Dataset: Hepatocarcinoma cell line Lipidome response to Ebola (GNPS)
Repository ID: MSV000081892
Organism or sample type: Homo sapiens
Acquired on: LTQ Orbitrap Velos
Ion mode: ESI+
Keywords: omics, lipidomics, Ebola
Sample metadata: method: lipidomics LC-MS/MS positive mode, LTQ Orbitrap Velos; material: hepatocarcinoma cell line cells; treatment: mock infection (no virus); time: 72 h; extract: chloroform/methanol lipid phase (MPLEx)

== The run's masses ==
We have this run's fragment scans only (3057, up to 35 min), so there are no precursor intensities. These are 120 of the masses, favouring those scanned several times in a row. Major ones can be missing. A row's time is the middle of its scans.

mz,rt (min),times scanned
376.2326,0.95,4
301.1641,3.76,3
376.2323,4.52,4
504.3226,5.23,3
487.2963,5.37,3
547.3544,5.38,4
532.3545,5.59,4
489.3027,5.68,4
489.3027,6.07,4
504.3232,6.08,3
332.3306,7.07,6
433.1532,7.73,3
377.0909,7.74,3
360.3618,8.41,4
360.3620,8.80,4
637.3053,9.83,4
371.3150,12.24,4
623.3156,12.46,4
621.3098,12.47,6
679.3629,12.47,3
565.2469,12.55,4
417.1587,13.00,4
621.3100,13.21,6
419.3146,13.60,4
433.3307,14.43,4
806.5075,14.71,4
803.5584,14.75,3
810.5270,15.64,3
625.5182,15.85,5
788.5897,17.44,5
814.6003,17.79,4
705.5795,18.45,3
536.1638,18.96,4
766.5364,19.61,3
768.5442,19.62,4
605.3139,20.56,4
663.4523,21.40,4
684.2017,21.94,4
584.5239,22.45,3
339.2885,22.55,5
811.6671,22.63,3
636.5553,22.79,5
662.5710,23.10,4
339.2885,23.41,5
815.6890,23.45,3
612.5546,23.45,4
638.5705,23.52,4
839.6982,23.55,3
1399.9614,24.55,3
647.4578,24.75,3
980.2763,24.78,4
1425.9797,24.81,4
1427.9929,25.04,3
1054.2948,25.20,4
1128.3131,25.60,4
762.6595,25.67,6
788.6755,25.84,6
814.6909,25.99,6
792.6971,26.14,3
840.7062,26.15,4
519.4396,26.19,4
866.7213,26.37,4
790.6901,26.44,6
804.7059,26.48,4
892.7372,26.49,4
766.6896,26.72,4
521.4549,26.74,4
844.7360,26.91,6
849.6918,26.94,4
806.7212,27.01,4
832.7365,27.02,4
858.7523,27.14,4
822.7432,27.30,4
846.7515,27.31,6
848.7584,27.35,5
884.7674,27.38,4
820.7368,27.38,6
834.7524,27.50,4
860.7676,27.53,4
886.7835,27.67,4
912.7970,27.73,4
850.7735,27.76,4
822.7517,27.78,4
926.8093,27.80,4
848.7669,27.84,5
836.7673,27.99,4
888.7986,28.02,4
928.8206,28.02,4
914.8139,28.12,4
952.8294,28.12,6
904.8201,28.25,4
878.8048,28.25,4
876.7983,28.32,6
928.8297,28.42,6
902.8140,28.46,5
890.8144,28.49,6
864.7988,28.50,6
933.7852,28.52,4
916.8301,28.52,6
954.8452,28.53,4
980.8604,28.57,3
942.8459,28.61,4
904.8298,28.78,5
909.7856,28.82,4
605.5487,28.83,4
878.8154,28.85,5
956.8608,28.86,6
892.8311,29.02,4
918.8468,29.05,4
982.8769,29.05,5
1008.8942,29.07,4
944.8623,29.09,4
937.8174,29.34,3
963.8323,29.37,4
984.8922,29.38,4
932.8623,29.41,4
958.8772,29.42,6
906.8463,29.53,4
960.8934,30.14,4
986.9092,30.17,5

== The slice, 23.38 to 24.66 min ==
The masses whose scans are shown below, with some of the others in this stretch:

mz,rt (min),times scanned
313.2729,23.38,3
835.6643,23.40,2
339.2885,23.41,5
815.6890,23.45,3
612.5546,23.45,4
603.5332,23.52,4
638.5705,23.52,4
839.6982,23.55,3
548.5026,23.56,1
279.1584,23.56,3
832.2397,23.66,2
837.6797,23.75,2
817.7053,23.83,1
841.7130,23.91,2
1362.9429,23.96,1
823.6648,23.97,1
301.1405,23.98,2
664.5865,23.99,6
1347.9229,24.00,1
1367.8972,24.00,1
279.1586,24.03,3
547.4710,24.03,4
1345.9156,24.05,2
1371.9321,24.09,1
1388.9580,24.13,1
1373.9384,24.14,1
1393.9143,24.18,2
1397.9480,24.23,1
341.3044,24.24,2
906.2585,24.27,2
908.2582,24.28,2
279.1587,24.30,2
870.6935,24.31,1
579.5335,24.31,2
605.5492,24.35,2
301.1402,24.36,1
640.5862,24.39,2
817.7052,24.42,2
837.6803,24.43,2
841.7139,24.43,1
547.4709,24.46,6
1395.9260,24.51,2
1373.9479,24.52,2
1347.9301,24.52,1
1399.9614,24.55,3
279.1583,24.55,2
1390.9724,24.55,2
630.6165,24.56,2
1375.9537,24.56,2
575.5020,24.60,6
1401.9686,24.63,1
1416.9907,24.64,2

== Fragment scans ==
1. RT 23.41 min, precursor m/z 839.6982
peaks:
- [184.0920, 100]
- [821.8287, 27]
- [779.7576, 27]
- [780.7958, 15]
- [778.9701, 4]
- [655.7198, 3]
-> Tentative composition C49H96N2O6P+. A better scan would help confirm this. Much of the strong signal is not assigned to this ion.

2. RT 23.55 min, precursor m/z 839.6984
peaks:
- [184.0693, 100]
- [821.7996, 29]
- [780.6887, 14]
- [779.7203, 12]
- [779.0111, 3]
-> Tentative composition C49H96N2O6P+. A better scan would help confirm this.

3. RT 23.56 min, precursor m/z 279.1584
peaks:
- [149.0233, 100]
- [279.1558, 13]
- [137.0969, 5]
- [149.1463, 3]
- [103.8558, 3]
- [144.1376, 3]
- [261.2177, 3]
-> Tentatively Dibutyl phthalate, CCCCOC(=O)c1ccccc1C(=O)OCCCC or a related isomer (C16H22O4, [M+H]+). Class: Benzene and substituted derivatives.
Peak assignments:
- 279.1558 precursor
- 149.0233 C8H5O3+
- 137.0969 C9H13O+

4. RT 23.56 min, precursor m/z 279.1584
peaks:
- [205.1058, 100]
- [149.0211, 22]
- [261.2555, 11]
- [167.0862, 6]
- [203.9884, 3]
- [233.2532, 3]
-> The ion is C16H23O4+. A better scan would help confirm this. Much of the strong signal is not assigned to this ion.

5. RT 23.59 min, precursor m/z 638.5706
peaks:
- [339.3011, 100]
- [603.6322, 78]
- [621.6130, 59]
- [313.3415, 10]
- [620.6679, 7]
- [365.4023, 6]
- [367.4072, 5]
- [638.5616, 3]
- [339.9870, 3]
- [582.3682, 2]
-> Likely inorganic or metal-containing ion.

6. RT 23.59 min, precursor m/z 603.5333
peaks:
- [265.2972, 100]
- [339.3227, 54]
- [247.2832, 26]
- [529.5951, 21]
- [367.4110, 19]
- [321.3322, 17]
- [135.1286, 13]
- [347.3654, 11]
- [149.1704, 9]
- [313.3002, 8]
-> Tentative composition C39H71O4+.

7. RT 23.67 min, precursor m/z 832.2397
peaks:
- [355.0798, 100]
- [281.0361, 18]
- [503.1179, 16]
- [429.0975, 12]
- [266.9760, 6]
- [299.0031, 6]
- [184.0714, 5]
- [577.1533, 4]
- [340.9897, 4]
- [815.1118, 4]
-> Likely siloxane background ion. A better scan would help confirm this.

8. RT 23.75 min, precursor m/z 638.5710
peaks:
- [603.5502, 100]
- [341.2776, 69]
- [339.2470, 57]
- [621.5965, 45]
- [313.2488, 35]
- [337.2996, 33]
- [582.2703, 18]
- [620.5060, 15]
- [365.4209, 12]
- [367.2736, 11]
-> Tentative composition C39H76NO5+. A better scan would help confirm this. Much of the strong signal is not assigned to this ion.

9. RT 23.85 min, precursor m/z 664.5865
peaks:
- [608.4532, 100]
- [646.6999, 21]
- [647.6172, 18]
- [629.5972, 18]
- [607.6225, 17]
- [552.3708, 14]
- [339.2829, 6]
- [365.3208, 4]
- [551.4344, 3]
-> Tentative composition C41H78NO5+. A better scan would help confirm this. Much of the strong signal is not assigned to this ion.

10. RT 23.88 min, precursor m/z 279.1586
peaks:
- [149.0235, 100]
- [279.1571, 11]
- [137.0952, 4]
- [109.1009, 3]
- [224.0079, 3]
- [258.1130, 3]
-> Ion C16H23O4+, likely [M+H]+ of C16H22O4; structure open.
Peak assignments:
- 279.1571 precursor
- 149.0235 C8H5O3+

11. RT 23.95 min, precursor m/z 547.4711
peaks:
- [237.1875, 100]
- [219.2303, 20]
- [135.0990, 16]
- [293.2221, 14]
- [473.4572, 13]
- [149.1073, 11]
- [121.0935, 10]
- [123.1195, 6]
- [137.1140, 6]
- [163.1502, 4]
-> Tentative composition C35H63O4+. A better scan would help confirm this. Much of the strong signal is not assigned to this ion.

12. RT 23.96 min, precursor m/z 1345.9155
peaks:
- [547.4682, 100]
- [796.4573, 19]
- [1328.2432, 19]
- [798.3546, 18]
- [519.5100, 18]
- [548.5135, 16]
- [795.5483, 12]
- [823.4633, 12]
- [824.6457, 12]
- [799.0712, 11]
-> Tentative composition C73H135O17P2+. Much of the strong signal is not assigned to this ion.

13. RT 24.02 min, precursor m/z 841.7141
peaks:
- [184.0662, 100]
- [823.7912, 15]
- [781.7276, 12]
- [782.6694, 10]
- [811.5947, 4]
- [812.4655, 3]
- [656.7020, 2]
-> Tentative composition C49H98N2O6P+. A better scan would help confirm this.

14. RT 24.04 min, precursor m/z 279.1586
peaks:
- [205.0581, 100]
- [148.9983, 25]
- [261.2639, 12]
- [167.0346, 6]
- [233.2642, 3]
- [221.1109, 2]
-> The ion is C16H23O4+. A better scan would help confirm this. Much of the strong signal is not assigned to this ion.

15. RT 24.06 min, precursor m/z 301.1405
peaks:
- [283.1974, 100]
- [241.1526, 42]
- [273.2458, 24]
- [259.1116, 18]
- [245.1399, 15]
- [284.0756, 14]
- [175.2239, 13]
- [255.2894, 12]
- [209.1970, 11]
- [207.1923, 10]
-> Tentative composition C16H22NaO4+. A better scan would help confirm this. Much of the strong signal is not assigned to this ion.

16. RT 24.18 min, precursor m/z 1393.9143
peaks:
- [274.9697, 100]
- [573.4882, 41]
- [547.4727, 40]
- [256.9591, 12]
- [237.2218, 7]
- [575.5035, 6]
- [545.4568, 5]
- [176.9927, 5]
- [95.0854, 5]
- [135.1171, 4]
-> A weak lead: CL 66:5, C75H136O17P2, [M+Na]+.
Peak assignments:
- 274.9697 C3H10NaO9P2+
- 256.9591 C3H8NaO8P2+
- 237.2218 C16H29O+
- 176.9927 C3H7NaO5P+
- 135.1171 C10H15+
- 95.0854 C7H11+

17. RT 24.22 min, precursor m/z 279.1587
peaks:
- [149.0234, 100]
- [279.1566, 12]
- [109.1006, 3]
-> Ion C16H23O4+, likely [M+H]+ of C16H22O4; structure open. Class: Benzene and substituted derivatives. A better scan would help confirm this.
Chance of each structure for C16H22O4 [M+H]+:
- 0.25 Dibutyl phthalate, CCCCOC(=O)c1ccccc1C(=O)OCCCC
- 0.06 Diisobutyl phthalate, CC(C)COC(=O)c1ccccc1C(=O)OCC(C)C
- 0.06 Octyl hydrogen phthalate, CCCCCCCCOC(=O)c1ccccc1C(=O)O
- 0.63 none of these
Peak assignments:
- 279.1566 precursor
- 149.0234 C8H5O3+

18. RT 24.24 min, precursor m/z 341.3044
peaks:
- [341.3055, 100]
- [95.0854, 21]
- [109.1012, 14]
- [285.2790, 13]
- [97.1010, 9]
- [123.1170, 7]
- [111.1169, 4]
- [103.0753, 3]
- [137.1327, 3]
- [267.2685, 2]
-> The ion is C21H41O3+. Class: Glycerolipids.
Peak assignments:
- 341.3055 precursor
- 285.2790 C18H37O2+ (loss of C3H4O)
- 267.2685 C18H35O+ (loss of C3H6O2)
- 137.1327 C10H17+
- 123.1170 C9H15+
- 111.1169 C8H15+
- 109.1012 C8H13+
- 103.0753 C5H11O2+
- 97.1010 C7H13+
- 95.0854 C7H11+

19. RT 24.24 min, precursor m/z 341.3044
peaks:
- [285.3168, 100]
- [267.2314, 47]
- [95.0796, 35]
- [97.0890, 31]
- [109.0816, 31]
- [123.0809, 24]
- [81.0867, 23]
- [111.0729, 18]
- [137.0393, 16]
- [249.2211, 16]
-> Tentative composition C21H41O3+.

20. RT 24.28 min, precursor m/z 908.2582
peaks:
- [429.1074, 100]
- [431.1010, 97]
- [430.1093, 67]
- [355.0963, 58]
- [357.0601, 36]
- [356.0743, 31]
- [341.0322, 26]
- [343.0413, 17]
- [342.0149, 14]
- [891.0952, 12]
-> Likely siloxane background ion. A better scan would help confirm this.

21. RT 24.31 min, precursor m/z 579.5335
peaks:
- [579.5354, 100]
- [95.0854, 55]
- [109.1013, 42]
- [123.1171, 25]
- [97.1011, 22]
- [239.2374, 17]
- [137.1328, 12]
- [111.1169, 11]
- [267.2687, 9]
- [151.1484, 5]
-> Tentative composition C37H71O4+.
Peak assignments:
- 579.5354 precursor
- 267.2687 C18H35O+
- 239.2374 C16H31O+
- 151.1484 C11H19+
- 137.1328 C10H17+
- 123.1171 C9H15+
- 111.1169 C8H15+
- 109.1013 C8H13+
- 97.1011 C7H13+
- 95.0854 C7H11+

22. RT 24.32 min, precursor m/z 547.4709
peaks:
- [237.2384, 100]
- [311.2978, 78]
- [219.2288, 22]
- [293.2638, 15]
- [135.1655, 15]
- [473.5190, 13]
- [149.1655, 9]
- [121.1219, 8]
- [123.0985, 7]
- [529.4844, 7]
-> Tentative composition C35H63O4+. A better scan would help confirm this. Much of the strong signal is not assigned to this ion.

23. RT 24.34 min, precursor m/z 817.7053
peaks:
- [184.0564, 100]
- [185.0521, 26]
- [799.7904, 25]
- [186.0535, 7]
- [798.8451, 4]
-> Tentative composition C47H96N2O6P+. What was isolated is the M+2 isotope of that ion.

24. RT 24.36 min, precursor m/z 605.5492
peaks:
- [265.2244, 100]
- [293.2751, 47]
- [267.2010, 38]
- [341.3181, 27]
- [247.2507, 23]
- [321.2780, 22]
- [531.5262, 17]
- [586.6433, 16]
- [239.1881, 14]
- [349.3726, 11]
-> Tentative composition C39H73O4+.

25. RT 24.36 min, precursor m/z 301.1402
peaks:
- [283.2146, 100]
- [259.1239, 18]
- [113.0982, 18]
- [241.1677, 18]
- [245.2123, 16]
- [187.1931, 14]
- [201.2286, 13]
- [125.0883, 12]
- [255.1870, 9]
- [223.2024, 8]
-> The ion is C16H22NaO4+. Another ion of the same compound would help confirm this. Much of the strong signal is not assigned to this ion.

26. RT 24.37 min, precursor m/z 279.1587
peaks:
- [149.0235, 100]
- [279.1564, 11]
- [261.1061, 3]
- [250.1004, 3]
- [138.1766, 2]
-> Ion C16H23O4+, likely [M+H]+ of C16H22O4; structure open.
Chance of each structure for C16H22O4 [M+H]+:
- 0.27 Dibutyl phthalate, CCCCOC(=O)c1ccccc1C(=O)OCCCC
- 0.06 Diisobutyl phthalate, CC(C)COC(=O)c1ccccc1C(=O)OCC(C)C
- 0.06 Octyl hydrogen phthalate, CCCCCCCCOC(=O)c1ccccc1C(=O)O
- 0.61 none of these
Peak assignments:
- 279.1564 precursor
- 149.0235 C8H5O3+

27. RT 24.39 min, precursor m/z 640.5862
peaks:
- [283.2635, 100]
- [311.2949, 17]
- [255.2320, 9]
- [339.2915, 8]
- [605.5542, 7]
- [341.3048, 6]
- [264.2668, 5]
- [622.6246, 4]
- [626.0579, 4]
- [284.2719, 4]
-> Tentative composition C39H78NO5+.
Peak assignments:
- 341.3048 C21H41O3+
- 311.2949 C20H39O2+
- 283.2635 C18H35O2+
- 255.2320 C16H31O2+

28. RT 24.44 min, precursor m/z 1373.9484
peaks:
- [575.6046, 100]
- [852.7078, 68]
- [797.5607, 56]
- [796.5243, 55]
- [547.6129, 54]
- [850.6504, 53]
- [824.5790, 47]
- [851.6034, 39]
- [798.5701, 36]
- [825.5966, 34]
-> Tentative composition C75H139O17P2+. Another ion of the same compound would help confirm this. Much of the strong signal is not assigned to this ion.

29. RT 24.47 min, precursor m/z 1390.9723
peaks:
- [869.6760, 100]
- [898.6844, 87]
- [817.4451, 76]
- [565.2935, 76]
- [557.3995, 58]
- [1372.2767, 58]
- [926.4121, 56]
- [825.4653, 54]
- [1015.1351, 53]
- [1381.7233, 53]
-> Tentative composition C75H142NO17P2+.

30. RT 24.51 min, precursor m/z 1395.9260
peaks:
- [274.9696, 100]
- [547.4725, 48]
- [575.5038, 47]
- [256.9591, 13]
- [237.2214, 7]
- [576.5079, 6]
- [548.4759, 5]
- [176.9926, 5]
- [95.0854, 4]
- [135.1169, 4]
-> Ion C75H138NaO17P2+, likely [M+Na]+ of C75H138O17P2; structure open.
Peak assignments:
- 274.9696 C3H10NaO9P2+
- 256.9591 C3H8NaO8P2+
- 237.2214 C16H29O+
- 176.9926 C3H7NaO5P+
- 135.1169 C10H15+
- 95.0854 C7H11+

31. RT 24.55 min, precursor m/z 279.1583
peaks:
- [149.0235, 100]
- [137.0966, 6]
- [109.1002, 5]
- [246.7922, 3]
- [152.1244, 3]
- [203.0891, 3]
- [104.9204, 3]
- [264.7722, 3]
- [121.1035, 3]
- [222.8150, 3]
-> Ion C16H23O4+, likely [M+H]+ of C16H22O4; structure open. A better scan would help confirm this.
Chance of each structure for C16H22O4 [M+H]+:
- 0.25 Diisobutyl phthalate, CC(C)COC(=O)c1ccccc1C(=O)OCC(C)C
- 0.07 Dibutyl phthalate, CCCCOC(=O)c1ccccc1C(=O)OCCCC
- 0.07 Octyl hydrogen phthalate, CCCCCCCCOC(=O)c1ccccc1C(=O)O
- 0.61 none of these
Peak assignments:
- 149.0235 C8H5O3+
- 137.0966 C9H13O+
- 109.1002 C8H13+

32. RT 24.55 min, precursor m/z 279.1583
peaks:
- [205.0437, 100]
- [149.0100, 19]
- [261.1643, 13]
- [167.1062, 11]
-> The ion is C16H23O4+. A better scan would help confirm this. Much of the strong signal is not assigned to this ion.

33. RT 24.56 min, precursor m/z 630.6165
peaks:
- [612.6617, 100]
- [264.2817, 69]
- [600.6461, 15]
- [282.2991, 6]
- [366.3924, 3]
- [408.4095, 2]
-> The ion is C42H80NO2+. A better scan would help confirm this. Much of the strong signal is not assigned to this ion.

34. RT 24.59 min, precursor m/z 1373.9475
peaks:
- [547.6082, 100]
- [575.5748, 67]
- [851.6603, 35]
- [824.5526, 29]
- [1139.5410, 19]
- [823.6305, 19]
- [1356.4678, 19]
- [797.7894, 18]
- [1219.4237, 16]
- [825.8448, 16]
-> Comes out with scan 30, and the two masses fit one molecule, C75H138O17P2, as [M+Na]+ there and [M+H]+ here. That would make the ion C75H139O17P2+.

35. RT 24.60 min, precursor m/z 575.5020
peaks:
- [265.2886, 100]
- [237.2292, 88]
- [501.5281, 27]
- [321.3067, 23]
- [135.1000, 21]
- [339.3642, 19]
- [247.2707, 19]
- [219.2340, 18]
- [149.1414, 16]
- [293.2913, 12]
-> Tentative composition C37H67O4+.

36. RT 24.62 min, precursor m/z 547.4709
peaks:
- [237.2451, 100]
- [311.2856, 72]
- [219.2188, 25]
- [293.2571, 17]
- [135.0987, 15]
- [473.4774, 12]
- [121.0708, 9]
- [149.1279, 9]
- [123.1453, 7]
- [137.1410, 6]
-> Tentative composition C35H63O4+. A better scan would help confirm this. Much of the strong signal is not assigned to this ion.

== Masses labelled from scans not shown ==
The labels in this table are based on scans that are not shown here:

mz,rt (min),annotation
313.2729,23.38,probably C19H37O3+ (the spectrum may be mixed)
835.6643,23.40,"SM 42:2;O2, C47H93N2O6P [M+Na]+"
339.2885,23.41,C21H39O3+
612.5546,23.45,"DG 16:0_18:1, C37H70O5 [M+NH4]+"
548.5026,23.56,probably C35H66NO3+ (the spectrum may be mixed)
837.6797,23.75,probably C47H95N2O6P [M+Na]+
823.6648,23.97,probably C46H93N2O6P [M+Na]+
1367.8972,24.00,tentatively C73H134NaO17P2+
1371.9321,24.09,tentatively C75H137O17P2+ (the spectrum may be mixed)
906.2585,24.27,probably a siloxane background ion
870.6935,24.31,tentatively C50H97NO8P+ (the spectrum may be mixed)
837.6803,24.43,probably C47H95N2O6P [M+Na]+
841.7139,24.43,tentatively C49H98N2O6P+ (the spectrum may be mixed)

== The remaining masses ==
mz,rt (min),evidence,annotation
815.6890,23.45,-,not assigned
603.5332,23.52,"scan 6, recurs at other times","tentatively C39H71O4+ (perhaps background, or a peak's tail)"
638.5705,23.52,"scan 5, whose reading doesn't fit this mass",not assigned
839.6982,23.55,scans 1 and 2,tentatively C49H96N2O6P+ (the spectrum may be mixed)
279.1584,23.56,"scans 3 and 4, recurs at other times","tentatively Dibutyl phthalate or an isomer, C16H22O4 [M+H]+, usually a lab contaminant (perhaps background, or a peak's tail)"
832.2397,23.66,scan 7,probably a siloxane background ion
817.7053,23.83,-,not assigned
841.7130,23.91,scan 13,tentatively C49H98N2O6P+
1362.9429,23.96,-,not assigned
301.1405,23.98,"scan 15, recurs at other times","tentatively C16H22NaO4+ (the spectrum may be mixed) (perhaps background, or a peak's tail)"
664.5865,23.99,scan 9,tentatively C41H78NO5+ (the spectrum may be mixed)
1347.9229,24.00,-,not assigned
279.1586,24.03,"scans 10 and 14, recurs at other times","probably C16H22O4 [M+H]+ (perhaps background, or a peak's tail)"
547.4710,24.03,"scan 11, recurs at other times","tentatively C35H63O4+ (the spectrum may be mixed) (perhaps background, or a peak's tail)"
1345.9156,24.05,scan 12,tentatively C73H135O17P2+ (the spectrum may be mixed)
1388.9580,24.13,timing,probably [M+NH4]+ of the molecule that gives 1393.9143 (tentatively CL 66:5)
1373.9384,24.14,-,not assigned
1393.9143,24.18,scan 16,"tentatively CL 66:5, C75H136O17P2 [M+Na]+"
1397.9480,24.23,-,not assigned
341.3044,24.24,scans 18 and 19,C21H41O3+
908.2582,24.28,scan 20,probably a siloxane background ion
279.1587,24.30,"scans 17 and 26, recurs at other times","probably C16H22O4 [M+H]+ (perhaps background, or a peak's tail)"
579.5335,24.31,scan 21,tentatively C37H71O4+
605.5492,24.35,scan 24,tentatively C39H73O4+
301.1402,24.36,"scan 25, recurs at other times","probably C16H22NaO4+ (the spectrum may be mixed) (perhaps background, or a peak's tail)"
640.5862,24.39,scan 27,tentatively C39H78NO5+
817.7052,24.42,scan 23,perhaps an isotope peak of C47H96N2O6P+
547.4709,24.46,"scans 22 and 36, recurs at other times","tentatively C35H63O4+ (the spectrum may be mixed) (perhaps background, or a peak's tail)"
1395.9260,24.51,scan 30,probably C75H138O17P2 [M+Na]+
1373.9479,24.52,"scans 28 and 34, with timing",probably [M+H]+ of the molecule that gives 1395.9260 (C75H138O17P2)
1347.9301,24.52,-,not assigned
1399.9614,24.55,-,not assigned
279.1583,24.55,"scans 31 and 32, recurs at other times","probably C16H22O4 [M+H]+ (perhaps background, or a peak's tail)"
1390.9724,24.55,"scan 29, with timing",probably [M+NH4]+ of the molecule that gives 1395.9260 (C75H138O17P2)
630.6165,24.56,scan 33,probably C42H80NO2+ (the spectrum may be mixed)
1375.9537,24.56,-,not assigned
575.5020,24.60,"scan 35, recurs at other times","tentatively C37H67O4+ (perhaps background, or a peak's tail)"
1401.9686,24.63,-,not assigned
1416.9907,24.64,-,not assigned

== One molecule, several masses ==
- At 24.18 min, 2 masses probably come from one molecule, tentatively CL 66:5 (C75H136O17P2): 1393.9143 [M+Na]+ and 1388.9580 [M+NH4]+.
- At 24.51 min, 3 masses probably come from one molecule, C75H138O17P2: 1395.9260 [M+Na]+, 1373.9479 [M+H]+ and 1390.9724 [M+NH4]+.